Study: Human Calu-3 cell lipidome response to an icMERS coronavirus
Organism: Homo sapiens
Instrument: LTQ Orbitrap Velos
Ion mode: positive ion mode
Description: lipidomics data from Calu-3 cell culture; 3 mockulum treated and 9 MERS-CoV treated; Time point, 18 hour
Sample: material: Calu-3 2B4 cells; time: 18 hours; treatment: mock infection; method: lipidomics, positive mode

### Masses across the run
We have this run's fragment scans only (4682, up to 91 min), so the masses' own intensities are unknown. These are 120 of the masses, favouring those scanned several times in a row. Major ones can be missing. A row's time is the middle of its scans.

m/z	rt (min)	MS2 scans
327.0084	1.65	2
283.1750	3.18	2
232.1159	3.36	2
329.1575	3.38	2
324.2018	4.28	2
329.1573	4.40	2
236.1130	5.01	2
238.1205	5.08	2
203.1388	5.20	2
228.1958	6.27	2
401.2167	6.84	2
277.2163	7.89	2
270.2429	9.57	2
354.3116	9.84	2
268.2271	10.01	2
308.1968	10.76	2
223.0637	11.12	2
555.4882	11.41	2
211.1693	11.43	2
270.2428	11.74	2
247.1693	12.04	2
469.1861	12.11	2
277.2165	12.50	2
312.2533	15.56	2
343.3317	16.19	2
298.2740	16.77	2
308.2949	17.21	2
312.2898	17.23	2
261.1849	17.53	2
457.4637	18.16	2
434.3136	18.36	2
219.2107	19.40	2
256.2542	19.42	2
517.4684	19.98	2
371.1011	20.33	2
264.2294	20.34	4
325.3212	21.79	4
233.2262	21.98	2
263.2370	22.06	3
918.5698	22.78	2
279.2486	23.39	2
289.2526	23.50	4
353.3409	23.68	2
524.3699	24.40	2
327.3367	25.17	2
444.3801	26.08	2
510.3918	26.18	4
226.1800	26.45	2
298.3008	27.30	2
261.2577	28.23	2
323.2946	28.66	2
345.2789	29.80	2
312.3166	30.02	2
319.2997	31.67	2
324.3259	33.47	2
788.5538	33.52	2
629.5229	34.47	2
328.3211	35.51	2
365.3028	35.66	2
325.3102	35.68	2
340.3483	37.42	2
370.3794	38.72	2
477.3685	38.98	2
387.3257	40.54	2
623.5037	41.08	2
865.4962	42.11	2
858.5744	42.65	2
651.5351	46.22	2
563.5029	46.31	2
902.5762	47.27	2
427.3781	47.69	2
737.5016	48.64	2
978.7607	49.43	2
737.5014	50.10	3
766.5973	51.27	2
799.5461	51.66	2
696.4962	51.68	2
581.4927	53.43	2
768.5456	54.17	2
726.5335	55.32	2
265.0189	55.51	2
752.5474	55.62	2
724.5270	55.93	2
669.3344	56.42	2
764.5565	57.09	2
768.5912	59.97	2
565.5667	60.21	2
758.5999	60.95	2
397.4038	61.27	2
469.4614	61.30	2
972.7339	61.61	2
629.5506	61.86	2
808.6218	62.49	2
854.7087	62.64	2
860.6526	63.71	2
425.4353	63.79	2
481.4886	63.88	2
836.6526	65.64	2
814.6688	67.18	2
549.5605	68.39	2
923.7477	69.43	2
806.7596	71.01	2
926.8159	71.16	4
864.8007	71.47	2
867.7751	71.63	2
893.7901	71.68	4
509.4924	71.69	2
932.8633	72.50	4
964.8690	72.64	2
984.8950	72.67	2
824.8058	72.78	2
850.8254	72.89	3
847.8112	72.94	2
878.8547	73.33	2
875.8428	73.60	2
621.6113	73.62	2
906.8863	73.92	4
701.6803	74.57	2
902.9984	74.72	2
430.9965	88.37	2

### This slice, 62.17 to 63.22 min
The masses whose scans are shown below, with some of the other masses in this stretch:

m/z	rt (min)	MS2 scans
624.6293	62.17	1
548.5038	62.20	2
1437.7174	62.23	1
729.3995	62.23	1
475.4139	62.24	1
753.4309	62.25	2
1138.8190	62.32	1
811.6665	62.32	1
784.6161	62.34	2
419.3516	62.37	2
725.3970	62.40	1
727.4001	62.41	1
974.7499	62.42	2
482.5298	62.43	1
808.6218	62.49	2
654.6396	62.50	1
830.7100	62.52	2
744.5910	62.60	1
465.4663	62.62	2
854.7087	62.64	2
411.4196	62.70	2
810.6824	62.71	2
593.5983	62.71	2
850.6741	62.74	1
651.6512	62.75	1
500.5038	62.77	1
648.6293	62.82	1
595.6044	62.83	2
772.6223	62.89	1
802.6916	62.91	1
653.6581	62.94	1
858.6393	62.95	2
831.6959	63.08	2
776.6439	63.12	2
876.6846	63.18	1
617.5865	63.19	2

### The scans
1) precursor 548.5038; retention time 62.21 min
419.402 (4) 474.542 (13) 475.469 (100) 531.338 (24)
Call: The ion is C35H66NO3+. This scan alone may not settle the call. Some main peaks are unassigned, so the spectrum may be mixed.

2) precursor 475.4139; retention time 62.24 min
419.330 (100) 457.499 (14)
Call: Ion formula probably C31H55O3+. This scan alone may not settle the call. Some main peaks are unassigned, so the spectrum may be mixed.

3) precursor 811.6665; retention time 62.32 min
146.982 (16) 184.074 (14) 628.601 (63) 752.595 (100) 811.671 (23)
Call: Likely the lipid SM 40:0;O2 (C45H93N2O6P, [M+Na]+).
Peaks: 146.982: C2H5NaO4P+; 752.595: C42H84NNaO6P+ loss of C3H9N; 811.671: precursor

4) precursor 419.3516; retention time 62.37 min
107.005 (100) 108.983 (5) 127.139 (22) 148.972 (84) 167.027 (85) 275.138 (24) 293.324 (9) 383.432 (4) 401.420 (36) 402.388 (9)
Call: The ion is C27H47O3+. This scan alone may not settle the call. Some main peaks are unassigned, so the spectrum may be mixed.

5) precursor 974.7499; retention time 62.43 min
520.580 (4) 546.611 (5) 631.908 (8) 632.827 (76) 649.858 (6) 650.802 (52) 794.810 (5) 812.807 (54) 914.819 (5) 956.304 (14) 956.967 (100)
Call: Ion formula probably C54H104NO13+. This scan alone may not settle the call. Some main peaks are unassigned, so the spectrum may be mixed.

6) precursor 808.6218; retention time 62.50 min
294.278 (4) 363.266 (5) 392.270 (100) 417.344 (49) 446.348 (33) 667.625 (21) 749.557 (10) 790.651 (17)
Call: Ion formula probably C47H87NO7P+.

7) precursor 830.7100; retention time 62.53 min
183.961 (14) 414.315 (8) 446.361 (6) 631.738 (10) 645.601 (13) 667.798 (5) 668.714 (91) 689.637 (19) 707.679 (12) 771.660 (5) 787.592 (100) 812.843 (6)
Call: Ion formula probably C47H97N3O6P+. Another ion of the same compound would help confirm this.

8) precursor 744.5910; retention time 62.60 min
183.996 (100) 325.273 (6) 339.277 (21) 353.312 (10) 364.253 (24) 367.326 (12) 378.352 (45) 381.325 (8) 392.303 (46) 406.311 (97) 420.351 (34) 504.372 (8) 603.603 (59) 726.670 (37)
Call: Ion formula probably C42H83NO7P+.

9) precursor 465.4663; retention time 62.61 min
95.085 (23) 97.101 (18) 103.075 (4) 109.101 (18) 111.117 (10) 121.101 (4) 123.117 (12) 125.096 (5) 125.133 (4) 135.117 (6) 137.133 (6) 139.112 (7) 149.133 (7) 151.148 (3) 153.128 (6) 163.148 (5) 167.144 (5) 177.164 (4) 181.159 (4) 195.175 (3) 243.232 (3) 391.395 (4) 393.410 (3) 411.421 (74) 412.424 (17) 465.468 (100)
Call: Ion formula probably C31H61O2+. Another ion of the same compound would help confirm this.
Peaks: 95.085: C7H11+; 97.101: C7H13+; 103.075: C5H11O2+; 109.101: C8H13+; 111.117: C8H15+; 121.101: C9H13+; 123.117: C9H15+; 125.096: C8H13O+; 125.133: C9H17+; 135.117: C10H15+; 137.133: C10H17+; 139.112: C9H15O+; 149.133: C11H17+; 151.148: C11H19+; 153.128: C10H17O+; 163.148: C12H19+; 167.144: C11H19O+; 177.164: C13H21+; 181.159: C12H21O+; 195.175: C13H23O+; 243.232: C15H31O2+; 391.395: C27H51O+ loss of C4H10O; 393.410: C27H53O+ loss of C4H8O; 411.421: C27H55O2+ loss of C4H6; 465.468: precursor

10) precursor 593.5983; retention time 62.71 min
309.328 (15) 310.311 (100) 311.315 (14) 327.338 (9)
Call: Likely CCCCCCCCCCCCCCCCCC(=O)NCCNC(=O)CCCCCCCCCCCCCCCCC or a close isomer (C38H76N2O2, [M+H]+). Class: Fatty Acyls.
Peaks: 309.328: C20H41N2+; 310.311: C20H40NO+; 327.338: C20H43N2O+

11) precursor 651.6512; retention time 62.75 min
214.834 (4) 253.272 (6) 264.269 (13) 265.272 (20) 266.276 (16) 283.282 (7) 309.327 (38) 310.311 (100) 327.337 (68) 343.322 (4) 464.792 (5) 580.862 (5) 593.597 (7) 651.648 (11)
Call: Likely inorganic or metal-containing ion. This scan alone may not settle the call.

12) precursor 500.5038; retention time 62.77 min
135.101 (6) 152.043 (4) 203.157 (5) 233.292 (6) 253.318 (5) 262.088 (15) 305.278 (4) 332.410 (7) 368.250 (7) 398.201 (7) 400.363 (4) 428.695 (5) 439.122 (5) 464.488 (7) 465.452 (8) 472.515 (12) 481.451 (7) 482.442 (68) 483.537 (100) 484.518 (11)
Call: Ion formula probably C31H66NO3+. This scan alone may not settle the call.

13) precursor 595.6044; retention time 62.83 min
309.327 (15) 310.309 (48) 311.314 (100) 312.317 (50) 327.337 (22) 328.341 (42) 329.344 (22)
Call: Ion formula probably C38H77N2O2+. What was isolated is the M+2 isotope of that ion.

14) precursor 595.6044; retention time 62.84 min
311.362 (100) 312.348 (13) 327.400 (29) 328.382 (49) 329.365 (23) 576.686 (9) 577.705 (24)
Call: Ion formula probably C38H77N2O2+. What was isolated is the M+2 isotope of that ion.

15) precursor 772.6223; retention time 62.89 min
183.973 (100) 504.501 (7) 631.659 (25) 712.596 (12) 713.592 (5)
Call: Ion formula probably C44H87NO7P+. This scan alone may not settle the call. Some main peaks are unassigned, so the spectrum may be mixed.

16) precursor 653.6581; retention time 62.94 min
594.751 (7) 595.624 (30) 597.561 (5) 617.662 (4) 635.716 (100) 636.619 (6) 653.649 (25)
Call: Likely inorganic or metal-containing ion.

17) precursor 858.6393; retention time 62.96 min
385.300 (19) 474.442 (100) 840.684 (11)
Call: The ion is C51H89NO7P+. This scan alone may not settle the call.

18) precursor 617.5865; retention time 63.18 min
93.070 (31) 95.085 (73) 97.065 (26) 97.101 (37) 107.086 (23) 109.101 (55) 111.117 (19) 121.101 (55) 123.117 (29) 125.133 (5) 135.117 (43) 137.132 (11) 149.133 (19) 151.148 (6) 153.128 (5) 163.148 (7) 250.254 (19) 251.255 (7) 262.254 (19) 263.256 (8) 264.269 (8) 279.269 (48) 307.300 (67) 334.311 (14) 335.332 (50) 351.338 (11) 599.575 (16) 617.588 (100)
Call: Ion formula probably C41H77O3+. This scan alone may not settle the call.
Peaks: 93.070: C7H9+; 95.085: C7H11+; 97.065: C6H9O+; 97.101: C7H13+; 107.086: C8H11+; 109.101: C8H13+; 111.117: C8H15+; 121.101: C9H13+; 123.117: C9H15+; 125.133: C9H17+; 135.117: C10H15+; 137.132: C10H17+; 149.133: C11H17+; 151.148: C11H19+; 153.128: C10H17O+; 163.148: C12H19+; 279.269: C19H35O+; 307.300: C21H39O+; 335.332: C23H43O+; 599.575: C41H75O2+ loss of H2O; 617.588: precursor

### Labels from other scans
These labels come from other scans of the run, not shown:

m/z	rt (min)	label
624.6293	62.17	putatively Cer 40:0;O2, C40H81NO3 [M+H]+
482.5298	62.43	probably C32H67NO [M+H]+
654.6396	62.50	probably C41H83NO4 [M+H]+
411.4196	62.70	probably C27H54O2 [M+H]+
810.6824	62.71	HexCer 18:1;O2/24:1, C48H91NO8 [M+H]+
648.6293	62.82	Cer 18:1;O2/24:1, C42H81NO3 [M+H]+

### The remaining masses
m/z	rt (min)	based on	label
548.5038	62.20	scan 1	probably C35H66NO3+ (the spectrum may be mixed)
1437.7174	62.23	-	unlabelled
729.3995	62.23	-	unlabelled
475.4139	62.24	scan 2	tentatively C31H55O3+ (the spectrum may be mixed)
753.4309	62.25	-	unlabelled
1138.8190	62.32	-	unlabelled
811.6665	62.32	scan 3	likely SM 40:0;O2, C45H93N2O6P [M+Na]+
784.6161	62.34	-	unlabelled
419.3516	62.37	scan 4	probably C27H47O3+ (the spectrum may be mixed)
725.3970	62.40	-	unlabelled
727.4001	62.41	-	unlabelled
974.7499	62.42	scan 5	tentatively C54H104NO13+ (the spectrum may be mixed)
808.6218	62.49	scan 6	tentatively C47H87NO7P+
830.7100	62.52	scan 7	tentatively C47H97N3O6P+
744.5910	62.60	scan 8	tentatively C42H83NO7P+
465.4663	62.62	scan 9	tentatively C31H61O2+
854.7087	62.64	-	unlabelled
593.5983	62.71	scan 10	likely CCCCCCCCCCCCCCCCCC(=O)NCCNC(=O)CCCCCCCCCCCCCCCCC or an isomer, C38H76N2O2 [M+H]+, usually a lab contaminant
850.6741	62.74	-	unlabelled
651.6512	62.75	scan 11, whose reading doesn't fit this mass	unlabelled
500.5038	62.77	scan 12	tentatively C31H66NO3+
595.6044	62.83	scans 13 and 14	perhaps an isotope peak of C38H77N2O2+
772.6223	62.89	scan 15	tentatively C44H87NO7P+ (the spectrum may be mixed)
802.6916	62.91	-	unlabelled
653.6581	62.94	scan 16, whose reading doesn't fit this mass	unlabelled
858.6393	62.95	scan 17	probably C51H89NO7P+
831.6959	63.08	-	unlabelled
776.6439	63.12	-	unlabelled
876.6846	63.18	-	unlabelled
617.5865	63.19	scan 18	tentatively C41H77O3+